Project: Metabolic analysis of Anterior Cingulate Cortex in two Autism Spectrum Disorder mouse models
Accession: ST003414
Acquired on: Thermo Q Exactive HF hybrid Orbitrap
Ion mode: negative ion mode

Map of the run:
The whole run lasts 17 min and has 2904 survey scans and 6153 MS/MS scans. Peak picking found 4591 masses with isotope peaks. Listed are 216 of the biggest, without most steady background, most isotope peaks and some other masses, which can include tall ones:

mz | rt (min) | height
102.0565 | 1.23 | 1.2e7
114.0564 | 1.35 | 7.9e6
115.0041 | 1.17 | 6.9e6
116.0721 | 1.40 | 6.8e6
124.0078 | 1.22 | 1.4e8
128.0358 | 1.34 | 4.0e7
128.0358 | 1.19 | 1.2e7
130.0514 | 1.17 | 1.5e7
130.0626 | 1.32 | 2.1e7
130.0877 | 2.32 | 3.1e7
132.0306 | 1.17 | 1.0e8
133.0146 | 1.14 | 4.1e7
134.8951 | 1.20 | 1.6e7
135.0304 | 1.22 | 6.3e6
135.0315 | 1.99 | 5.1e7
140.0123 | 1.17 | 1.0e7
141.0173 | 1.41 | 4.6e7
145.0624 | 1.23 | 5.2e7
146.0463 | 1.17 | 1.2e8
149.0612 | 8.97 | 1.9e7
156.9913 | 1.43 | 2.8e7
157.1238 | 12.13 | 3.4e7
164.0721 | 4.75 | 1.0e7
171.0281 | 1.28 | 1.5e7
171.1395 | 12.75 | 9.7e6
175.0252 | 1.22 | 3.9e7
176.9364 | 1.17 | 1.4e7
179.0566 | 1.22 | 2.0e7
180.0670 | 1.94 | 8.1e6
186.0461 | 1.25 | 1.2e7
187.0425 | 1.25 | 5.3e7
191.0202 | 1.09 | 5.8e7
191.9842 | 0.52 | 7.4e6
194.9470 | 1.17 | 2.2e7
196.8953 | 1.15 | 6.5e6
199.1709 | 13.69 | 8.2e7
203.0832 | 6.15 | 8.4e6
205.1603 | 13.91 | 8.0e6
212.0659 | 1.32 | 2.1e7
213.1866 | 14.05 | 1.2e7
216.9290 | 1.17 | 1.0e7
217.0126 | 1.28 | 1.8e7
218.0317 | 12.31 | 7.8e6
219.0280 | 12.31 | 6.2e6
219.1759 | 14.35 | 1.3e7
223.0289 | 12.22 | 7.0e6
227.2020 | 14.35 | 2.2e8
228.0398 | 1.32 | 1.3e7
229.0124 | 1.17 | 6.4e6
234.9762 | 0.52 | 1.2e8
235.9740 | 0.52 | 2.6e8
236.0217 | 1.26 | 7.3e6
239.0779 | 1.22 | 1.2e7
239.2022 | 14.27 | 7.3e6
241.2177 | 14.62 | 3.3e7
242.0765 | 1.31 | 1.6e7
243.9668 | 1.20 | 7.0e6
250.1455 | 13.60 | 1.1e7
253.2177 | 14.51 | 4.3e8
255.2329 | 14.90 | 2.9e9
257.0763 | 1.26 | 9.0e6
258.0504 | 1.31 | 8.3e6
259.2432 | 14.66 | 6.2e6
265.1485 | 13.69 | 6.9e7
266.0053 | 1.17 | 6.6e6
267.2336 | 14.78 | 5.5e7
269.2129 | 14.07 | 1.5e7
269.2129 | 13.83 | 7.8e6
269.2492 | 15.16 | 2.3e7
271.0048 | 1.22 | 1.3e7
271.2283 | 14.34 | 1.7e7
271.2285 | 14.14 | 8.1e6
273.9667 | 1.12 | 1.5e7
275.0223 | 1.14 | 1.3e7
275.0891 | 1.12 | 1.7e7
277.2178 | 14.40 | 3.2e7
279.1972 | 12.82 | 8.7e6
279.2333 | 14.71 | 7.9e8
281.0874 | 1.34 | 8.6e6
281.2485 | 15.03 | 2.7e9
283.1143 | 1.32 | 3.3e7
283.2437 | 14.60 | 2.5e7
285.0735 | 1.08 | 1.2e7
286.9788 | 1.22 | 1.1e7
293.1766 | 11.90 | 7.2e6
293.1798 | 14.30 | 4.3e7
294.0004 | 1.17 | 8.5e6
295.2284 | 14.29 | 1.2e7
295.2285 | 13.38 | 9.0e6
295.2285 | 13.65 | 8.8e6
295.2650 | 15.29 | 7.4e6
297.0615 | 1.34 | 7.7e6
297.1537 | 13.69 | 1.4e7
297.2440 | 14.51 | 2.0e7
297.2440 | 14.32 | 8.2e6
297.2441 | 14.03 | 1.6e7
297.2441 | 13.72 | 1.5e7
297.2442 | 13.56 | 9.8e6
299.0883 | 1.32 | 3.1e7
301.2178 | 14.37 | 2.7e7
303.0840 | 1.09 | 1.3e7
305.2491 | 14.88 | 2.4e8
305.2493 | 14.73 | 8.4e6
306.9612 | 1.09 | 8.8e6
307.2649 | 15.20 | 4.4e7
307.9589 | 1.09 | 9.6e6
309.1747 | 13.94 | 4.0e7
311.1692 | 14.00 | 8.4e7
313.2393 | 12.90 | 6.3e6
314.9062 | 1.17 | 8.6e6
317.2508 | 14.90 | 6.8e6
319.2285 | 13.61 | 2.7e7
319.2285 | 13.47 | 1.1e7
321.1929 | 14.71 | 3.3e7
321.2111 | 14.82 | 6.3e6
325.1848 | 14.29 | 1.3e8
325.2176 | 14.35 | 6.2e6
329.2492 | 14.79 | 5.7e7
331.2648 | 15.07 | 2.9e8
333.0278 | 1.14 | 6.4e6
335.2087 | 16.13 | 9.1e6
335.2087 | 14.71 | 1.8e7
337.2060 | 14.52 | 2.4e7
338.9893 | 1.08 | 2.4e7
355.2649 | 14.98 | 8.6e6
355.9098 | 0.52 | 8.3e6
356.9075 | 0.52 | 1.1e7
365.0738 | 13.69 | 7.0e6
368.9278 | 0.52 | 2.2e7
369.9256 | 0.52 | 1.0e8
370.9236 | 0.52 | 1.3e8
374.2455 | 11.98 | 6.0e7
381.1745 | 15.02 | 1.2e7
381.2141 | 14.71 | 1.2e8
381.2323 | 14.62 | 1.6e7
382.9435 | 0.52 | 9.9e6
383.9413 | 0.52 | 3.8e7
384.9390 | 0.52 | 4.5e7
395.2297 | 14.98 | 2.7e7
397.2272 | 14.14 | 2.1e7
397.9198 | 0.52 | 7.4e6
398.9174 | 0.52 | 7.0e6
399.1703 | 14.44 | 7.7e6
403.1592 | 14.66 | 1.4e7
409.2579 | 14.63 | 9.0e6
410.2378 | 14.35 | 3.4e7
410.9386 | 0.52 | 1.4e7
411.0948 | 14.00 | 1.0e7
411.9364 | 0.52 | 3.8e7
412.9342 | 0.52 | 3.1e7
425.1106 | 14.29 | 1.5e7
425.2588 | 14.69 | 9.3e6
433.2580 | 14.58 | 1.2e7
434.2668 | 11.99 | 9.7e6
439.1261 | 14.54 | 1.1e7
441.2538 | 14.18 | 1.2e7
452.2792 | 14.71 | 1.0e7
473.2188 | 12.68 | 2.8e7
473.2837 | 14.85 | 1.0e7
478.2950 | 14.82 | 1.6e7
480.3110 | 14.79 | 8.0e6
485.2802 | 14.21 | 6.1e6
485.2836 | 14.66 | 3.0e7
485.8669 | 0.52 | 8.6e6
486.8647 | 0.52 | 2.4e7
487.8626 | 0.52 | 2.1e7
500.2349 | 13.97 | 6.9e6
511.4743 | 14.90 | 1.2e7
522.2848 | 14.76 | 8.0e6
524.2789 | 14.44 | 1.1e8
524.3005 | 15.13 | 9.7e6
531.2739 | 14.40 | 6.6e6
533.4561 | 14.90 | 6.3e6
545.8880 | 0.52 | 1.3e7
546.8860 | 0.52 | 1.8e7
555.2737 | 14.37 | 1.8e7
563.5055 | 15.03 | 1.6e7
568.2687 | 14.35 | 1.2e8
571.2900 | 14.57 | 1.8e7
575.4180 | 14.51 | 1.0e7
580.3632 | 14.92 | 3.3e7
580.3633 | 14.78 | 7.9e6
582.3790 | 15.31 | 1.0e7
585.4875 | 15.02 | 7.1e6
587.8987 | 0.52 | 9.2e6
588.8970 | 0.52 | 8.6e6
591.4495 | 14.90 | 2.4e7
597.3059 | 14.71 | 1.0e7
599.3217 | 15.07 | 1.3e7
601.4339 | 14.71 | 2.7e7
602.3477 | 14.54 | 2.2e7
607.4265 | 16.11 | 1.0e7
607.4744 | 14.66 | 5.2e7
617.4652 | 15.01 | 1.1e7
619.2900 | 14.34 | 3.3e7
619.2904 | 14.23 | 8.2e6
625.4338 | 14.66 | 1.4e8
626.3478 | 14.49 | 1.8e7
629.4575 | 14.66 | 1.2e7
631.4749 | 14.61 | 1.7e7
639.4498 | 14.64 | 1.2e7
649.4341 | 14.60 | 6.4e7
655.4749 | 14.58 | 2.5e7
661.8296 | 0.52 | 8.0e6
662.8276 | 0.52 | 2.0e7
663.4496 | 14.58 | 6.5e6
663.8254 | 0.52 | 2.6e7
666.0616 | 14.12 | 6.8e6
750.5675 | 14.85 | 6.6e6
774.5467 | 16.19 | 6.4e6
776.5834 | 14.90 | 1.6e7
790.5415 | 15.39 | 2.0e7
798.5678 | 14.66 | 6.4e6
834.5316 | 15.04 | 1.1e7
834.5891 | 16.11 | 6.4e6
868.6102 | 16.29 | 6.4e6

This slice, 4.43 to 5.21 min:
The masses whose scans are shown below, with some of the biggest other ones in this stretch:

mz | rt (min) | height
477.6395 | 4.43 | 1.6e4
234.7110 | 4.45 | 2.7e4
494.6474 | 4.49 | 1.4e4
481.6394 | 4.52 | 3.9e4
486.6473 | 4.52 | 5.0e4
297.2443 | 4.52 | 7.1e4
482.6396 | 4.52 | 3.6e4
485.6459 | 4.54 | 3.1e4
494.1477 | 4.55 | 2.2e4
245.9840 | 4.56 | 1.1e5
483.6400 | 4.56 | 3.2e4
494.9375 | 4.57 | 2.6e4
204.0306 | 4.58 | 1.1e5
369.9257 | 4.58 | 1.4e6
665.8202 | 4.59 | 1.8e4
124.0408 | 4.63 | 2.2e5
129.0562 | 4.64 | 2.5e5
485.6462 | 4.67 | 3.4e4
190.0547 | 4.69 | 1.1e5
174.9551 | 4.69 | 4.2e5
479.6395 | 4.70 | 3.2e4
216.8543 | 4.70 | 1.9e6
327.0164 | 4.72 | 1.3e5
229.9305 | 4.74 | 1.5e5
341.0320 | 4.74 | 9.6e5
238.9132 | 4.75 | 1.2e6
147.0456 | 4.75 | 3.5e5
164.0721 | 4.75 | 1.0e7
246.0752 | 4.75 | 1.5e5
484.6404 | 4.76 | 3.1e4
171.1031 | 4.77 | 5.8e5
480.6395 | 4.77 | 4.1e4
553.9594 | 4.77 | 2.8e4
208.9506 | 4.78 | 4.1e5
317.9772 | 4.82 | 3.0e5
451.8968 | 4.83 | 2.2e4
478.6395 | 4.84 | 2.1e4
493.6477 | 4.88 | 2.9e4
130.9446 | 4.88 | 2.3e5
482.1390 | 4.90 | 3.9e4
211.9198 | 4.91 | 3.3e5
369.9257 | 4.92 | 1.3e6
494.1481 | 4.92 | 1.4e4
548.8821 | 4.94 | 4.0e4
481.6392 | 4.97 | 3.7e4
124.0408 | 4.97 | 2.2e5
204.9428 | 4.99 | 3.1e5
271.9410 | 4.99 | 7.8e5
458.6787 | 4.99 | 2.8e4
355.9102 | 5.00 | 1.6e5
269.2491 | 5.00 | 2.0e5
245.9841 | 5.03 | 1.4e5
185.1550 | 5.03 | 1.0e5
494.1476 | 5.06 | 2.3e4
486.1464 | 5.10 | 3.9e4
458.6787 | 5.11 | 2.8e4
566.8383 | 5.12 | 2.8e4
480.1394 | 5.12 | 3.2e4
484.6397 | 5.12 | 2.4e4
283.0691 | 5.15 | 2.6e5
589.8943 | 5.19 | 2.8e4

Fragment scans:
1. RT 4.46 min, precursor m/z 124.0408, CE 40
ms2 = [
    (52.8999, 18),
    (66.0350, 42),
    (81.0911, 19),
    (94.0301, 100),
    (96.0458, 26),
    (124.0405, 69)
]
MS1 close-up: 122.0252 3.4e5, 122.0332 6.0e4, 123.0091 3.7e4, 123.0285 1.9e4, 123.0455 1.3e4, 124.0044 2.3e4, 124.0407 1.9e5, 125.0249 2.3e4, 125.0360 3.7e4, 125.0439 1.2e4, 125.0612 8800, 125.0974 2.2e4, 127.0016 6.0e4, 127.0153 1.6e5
C6H6NO2-; most likely C6H7NO2 as [M-H]-. No structure assigned.
Possible structures for C6H7NO2 [M-H]- (probability): 5-(hydroxymethyl)-1H-pyrrole-2-carbaldehyde, O=Cc1ccc(CO)[nH]1, p=0.12; 4-(hydroxymethyl)-1H-pyrrole-2-carbaldehyde, O=Cc1cc(CO)c[nH]1, p=0.06; 3-Hydroxypyridine-2-methanol, OCc1ncccc1O, p=0.05; 6-(hydroxymethyl)pyridin-3-ol, OCc1ccc(O)cn1, p=0.05; not listed, p=0.72
Annotated peaks: 124.0405 C6H6NO2- (precursor); 96.0458 C5H6NO- loss of CO; 94.0301 C5H4NO- loss of CH2O; 66.0350 C4H4N- loss of C2H2O2

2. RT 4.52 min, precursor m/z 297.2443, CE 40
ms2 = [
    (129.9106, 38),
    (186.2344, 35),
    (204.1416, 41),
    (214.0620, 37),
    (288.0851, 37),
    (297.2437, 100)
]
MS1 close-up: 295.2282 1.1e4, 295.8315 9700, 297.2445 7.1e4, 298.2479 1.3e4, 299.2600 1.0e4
Ion formula C18H33O3-; adduct and structure open. Much of the strong signal is not assigned to this ion.

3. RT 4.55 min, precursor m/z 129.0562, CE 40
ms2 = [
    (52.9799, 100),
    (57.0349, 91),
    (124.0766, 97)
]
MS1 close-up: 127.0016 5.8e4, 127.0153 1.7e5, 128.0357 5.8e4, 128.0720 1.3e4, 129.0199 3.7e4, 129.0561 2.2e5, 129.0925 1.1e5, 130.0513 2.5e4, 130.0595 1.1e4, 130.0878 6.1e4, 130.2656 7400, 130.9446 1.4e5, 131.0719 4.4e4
Ion formula C6H9O3-; adduct and structure open.

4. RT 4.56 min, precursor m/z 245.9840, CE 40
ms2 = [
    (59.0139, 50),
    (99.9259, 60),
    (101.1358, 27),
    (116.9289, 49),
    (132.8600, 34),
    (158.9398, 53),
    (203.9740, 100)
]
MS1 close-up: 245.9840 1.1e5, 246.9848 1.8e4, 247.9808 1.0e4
Likely inorganic or metal-containing ion.

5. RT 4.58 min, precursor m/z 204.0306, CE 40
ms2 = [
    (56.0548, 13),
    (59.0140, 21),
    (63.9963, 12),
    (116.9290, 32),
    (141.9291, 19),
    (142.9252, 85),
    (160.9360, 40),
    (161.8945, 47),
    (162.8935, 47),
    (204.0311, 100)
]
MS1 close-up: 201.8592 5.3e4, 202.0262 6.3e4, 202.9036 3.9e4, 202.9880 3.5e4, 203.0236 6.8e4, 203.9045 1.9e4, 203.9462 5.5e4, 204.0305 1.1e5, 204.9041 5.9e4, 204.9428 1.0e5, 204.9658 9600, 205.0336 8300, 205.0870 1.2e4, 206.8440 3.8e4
Likely inorganic or metal-containing ion.

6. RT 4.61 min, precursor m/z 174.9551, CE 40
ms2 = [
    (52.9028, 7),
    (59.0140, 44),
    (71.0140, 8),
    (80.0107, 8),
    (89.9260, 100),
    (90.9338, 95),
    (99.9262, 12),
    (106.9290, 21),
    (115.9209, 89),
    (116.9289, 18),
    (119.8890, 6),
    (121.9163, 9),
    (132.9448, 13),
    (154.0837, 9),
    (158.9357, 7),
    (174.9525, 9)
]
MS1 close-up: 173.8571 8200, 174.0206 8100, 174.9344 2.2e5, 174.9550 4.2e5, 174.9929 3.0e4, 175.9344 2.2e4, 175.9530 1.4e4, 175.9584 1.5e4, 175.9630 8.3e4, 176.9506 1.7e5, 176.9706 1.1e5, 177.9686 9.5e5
Likely inorganic or metal-containing ion.

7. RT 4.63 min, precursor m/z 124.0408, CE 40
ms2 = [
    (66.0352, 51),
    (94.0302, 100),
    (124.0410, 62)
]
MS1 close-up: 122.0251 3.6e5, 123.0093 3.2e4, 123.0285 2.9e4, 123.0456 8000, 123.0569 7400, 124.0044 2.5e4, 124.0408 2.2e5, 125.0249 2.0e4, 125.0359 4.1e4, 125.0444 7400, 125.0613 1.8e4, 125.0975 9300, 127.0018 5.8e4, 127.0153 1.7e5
C6H6NO2-; most likely C6H7NO2 as [M-H]-. No structure assigned.
Possible structures for C6H7NO2 [M-H]- (probability): 5-(hydroxymethyl)-1H-pyrrole-2-carbaldehyde, O=Cc1ccc(CO)[nH]1, p=0.33; 4-(hydroxymethyl)-1H-pyrrole-2-carbaldehyde, O=Cc1cc(CO)c[nH]1, p=0.11; 3-(hydroxymethyl)-1H-pyrrole-2-carbaldehyde, O=Cc1[nH]ccc1CO, p=0.03; not listed, p=0.53
Annotated peaks: 124.0410 C6H6NO2- (precursor); 94.0302 C5H4NO- loss of CH2O; 66.0352 C4H4N- loss of C2H2O2

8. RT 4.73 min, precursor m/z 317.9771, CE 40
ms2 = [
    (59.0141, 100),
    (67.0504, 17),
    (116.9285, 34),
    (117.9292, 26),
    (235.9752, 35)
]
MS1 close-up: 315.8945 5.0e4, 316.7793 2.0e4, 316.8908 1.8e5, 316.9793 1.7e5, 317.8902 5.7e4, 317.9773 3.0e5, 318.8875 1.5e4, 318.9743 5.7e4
Likely inorganic or metal-containing ion.

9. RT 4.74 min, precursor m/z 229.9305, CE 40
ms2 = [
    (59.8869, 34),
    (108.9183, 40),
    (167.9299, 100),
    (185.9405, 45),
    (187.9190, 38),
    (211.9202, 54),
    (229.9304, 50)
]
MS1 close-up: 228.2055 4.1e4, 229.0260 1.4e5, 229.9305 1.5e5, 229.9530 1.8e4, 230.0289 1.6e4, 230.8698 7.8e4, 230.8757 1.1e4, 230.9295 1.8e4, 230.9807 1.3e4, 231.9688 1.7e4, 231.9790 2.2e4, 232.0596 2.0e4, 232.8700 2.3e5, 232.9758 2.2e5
Likely inorganic or metal-containing ion.

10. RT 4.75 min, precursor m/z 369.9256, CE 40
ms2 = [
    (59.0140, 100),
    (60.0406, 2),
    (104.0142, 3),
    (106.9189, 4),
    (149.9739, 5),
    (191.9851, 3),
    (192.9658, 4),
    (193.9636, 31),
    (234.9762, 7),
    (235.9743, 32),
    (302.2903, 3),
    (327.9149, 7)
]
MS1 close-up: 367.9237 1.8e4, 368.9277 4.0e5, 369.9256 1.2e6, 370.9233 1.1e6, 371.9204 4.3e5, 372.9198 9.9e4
Likely inorganic or metal-containing ion.

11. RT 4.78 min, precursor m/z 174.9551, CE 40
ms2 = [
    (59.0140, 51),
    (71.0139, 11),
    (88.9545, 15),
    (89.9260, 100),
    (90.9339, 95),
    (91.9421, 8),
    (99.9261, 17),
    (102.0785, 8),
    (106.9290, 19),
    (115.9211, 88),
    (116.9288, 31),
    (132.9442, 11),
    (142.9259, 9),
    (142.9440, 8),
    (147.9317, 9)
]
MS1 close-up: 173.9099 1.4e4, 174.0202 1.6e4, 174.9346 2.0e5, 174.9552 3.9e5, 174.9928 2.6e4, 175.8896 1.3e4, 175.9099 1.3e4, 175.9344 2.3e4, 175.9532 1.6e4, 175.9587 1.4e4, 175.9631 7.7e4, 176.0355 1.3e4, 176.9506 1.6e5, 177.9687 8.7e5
Likely inorganic or metal-containing ion.

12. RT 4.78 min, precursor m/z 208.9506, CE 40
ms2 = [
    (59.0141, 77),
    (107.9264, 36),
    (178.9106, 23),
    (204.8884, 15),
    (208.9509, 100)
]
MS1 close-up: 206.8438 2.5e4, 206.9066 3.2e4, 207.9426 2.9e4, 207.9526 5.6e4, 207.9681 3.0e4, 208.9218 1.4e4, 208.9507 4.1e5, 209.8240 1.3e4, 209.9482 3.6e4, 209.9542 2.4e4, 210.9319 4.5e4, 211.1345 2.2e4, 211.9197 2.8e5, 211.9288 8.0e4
Likely inorganic or metal-containing ion.

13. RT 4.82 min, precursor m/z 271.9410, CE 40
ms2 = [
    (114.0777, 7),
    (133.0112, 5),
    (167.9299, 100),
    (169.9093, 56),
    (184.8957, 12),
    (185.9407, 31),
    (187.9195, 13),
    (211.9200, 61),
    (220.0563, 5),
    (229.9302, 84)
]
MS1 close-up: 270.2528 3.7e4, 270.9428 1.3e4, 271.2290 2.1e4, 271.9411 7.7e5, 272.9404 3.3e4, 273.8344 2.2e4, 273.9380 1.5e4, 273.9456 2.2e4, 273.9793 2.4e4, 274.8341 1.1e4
Likely inorganic or metal-containing ion.

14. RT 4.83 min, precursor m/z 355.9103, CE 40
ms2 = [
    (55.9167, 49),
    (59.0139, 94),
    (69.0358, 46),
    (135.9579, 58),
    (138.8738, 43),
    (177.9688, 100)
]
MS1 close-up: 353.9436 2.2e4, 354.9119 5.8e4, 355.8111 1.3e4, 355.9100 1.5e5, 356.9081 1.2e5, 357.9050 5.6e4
Likely inorganic or metal-containing ion. This scan alone may not settle the call.

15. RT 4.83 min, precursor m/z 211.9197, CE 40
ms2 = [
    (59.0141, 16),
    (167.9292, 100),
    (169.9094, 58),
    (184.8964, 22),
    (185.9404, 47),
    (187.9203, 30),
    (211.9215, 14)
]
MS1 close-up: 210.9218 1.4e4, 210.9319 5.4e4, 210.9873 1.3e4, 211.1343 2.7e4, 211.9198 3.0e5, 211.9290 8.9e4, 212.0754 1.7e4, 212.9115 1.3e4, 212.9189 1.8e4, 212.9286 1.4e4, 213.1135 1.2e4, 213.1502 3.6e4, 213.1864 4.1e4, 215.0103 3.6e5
Likely inorganic or metal-containing ion.

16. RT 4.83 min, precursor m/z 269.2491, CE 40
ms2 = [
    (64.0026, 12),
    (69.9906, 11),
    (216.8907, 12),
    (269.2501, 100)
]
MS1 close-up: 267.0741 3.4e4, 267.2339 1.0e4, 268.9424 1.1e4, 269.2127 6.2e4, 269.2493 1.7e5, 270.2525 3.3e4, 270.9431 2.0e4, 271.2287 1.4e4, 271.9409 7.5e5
Ion formula C17H33O2-; adduct and structure open.

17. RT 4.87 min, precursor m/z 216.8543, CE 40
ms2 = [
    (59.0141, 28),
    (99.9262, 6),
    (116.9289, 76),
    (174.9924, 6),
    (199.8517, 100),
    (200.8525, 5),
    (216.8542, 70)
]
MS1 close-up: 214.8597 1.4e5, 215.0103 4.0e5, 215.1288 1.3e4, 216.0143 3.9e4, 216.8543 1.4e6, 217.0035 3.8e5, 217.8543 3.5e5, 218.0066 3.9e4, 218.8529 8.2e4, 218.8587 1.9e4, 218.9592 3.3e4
Likely inorganic or metal-containing ion.

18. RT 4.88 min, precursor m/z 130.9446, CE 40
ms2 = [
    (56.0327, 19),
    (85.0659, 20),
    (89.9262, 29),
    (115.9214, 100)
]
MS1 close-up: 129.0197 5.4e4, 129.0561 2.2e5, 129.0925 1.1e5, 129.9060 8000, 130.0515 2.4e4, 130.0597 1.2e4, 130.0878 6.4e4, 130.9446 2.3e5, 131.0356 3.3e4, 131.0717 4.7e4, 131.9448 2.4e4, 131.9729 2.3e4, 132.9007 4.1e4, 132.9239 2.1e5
Likely inorganic or metal-containing ion.

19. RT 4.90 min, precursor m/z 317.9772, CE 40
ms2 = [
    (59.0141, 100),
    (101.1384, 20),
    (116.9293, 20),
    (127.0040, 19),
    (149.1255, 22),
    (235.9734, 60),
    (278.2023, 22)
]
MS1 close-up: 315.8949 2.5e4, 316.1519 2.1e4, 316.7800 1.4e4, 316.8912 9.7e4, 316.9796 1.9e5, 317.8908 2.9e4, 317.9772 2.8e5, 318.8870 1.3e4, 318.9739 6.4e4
Probably not a sample metabolite as such: salt cluster ion, C6H11NO8PNaK-.

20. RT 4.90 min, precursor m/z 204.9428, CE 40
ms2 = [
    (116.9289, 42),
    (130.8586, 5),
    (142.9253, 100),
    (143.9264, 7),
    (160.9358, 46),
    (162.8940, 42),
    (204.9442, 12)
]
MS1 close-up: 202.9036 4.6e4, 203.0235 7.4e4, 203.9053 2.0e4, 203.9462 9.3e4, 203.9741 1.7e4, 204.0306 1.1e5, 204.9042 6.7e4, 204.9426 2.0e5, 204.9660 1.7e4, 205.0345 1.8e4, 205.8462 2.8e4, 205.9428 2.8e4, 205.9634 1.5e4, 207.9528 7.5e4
Likely inorganic or metal-containing ion.

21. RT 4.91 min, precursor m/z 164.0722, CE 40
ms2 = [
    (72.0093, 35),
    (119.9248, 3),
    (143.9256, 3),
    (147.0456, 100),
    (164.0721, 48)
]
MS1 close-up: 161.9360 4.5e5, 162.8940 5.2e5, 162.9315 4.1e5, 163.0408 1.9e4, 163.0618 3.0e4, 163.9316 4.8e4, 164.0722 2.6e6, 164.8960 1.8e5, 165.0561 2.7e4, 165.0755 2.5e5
Phenylalanine, NC(Cc1ccccc1)C(=O)O; C9H11NO2, [M-H]-. No standard was run. Class: Carboxylic acids and derivatives.
Possible structures for C9H11NO2 [M-H]- (probability): Phenylalanine, NC(Cc1ccccc1)C(=O)O, p=0.97; not listed, p=0.03
Annotated peaks: 164.0721 C9H10NO2- (precursor); 147.0456 C9H7O2- loss of NH3; 72.0093 C2H2NO2- loss of C7H8

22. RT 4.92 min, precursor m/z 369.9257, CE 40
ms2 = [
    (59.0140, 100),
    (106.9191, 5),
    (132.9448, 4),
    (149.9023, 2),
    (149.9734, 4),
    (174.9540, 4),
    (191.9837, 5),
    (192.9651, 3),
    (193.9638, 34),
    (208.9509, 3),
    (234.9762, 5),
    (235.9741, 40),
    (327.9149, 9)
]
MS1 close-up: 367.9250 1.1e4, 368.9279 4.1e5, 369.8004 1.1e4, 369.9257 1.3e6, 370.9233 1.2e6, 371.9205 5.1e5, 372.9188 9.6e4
Likely inorganic or metal-containing ion.

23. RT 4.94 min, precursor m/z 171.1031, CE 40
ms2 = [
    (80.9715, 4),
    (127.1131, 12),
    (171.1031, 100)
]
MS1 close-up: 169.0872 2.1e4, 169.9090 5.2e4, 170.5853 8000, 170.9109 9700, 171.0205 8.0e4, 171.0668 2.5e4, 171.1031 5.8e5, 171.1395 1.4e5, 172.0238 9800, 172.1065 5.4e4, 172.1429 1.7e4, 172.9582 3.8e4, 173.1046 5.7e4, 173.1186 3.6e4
Ion formula C9H15O3-; adduct and structure open.
Annotated peaks: 171.1031 C9H15O3- (precursor); 127.1131 C8H15O- loss of CO2

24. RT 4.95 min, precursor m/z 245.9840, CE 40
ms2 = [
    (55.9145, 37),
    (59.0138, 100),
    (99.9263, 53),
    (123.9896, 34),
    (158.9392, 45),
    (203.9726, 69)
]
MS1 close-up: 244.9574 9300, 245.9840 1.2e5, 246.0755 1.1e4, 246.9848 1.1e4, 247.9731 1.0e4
Likely inorganic or metal-containing ion.

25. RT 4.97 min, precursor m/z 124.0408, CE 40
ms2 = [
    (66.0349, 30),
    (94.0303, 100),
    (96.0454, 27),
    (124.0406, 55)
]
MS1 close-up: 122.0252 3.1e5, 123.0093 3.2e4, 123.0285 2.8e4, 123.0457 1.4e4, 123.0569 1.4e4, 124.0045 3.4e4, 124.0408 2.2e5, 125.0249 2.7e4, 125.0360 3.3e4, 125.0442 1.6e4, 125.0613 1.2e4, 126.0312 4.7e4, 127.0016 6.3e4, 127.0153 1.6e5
C6H6NO2-; most likely C6H7NO2 as [M-H]-. No structure assigned.
Possible structures for C6H7NO2 [M-H]- (probability): 5-(hydroxymethyl)-1H-pyrrole-2-carbaldehyde, O=Cc1ccc(CO)[nH]1, p=0.24; 4-(hydroxymethyl)-1H-pyrrole-2-carbaldehyde, O=Cc1cc(CO)c[nH]1, p=0.13; 3-(hydroxymethyl)-1H-pyrrole-2-carbaldehyde, O=Cc1[nH]ccc1CO, p=0.09; not listed, p=0.54
Annotated peaks: 124.0406 C6H6NO2- (precursor); 96.0454 C5H6NO- loss of CO; 94.0303 C5H4NO- loss of CH2O; 66.0349 C4H4N- loss of C2H2O2

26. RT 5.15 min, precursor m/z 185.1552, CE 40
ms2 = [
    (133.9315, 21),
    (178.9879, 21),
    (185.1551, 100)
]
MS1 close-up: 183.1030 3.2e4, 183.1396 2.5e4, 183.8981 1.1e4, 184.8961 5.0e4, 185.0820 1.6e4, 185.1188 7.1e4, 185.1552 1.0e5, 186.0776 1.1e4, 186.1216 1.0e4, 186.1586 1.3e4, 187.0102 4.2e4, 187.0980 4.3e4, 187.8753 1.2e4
Ion formula C11H21O2-; adduct and structure open. This scan alone may not settle the call. The spectrum may be mixed.

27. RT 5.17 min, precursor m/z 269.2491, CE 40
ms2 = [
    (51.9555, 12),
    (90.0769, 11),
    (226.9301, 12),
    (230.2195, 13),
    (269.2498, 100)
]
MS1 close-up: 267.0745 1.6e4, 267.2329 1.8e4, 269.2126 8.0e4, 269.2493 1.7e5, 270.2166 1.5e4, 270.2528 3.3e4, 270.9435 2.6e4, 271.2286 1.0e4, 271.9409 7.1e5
Ion formula C17H33O2-; adduct and structure open.

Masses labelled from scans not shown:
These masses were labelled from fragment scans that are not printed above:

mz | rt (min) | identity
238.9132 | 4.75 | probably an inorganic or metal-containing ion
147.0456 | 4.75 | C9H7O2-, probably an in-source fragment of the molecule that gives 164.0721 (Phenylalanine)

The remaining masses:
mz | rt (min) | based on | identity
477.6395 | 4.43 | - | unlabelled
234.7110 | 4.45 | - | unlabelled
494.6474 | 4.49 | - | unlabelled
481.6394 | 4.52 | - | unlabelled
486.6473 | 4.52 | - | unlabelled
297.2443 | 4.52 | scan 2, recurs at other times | probably C18H33O3- (the spectrum may be mixed) (perhaps background, or a peak's tail)
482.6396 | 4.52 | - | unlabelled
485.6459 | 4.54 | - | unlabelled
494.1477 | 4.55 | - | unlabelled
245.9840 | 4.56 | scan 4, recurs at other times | probably an inorganic or metal-containing ion (perhaps background, or a peak's tail)
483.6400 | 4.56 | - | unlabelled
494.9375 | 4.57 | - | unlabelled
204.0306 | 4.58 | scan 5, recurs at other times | probably an inorganic or metal-containing ion (perhaps background, or a peak's tail)
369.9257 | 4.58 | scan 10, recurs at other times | probably an inorganic or metal-containing ion (perhaps background, or a peak's tail)
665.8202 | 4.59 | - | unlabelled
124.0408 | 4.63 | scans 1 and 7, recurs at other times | probably C6H7NO2 [M-H]- (perhaps background, or a peak's tail)
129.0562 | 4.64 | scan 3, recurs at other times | probably C6H9O3- (perhaps background, or a peak's tail)
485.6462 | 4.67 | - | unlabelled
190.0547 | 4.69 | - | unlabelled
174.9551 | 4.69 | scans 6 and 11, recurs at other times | probably an inorganic or metal-containing ion (perhaps background, or a peak's tail)
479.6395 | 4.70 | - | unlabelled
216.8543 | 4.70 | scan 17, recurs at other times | probably an inorganic or metal-containing ion (perhaps background, or a peak's tail)
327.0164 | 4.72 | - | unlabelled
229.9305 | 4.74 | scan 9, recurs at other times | probably an inorganic or metal-containing ion (perhaps background, or a peak's tail)
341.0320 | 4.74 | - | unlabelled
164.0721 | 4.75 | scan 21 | Phenylalanine, C9H11NO2 [M-H]-
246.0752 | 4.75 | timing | probably [M-H+CH3COONa]- of the molecule that gives 164.0721 (Phenylalanine)
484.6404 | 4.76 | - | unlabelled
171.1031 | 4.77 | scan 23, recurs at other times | C9H15O3- (perhaps background, or a peak's tail)
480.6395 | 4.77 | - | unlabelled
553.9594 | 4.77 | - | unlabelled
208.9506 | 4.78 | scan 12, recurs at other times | probably an inorganic or metal-containing ion (perhaps background, or a peak's tail)
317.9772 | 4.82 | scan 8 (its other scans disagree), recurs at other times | probably an inorganic or metal-containing ion (perhaps background, or a peak's tail)
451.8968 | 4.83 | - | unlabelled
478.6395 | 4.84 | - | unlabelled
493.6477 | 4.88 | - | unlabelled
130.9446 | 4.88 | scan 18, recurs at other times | probably an inorganic or metal-containing ion (perhaps background, or a peak's tail)
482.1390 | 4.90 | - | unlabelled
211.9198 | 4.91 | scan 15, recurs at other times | probably an inorganic or metal-containing ion (perhaps background, or a peak's tail)
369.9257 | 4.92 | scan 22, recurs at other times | probably an inorganic or metal-containing ion (perhaps background, or a peak's tail)
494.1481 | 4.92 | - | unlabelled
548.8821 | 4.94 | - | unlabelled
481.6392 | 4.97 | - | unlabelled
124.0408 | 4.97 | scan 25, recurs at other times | probably C6H7NO2 [M-H]- (perhaps background, or a peak's tail)
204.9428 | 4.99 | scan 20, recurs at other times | probably an inorganic or metal-containing ion (perhaps background, or a peak's tail)
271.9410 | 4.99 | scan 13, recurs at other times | probably an inorganic or metal-containing ion (perhaps background, or a peak's tail)
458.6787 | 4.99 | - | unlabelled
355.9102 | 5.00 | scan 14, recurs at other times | probably an inorganic or metal-containing ion (perhaps background, or a peak's tail)
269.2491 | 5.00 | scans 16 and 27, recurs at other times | probably C17H33O2- (perhaps background, or a peak's tail)
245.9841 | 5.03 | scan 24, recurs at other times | probably an inorganic or metal-containing ion (perhaps background, or a peak's tail)
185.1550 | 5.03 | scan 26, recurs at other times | probably C11H21O2- (the spectrum may be mixed) (perhaps background, or a peak's tail)
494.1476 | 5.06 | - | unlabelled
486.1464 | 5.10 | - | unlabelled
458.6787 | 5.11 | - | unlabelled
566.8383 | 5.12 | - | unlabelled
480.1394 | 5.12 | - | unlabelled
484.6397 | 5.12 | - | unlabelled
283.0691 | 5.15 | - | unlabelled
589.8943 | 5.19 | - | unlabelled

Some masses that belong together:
- At 4.75 min, 3 masses probably come from one molecule, Phenylalanine (C9H11NO2): 164.0721 [M-H]-, 246.0752 [M-H+CH3COONa]- and 147.0456 fragment.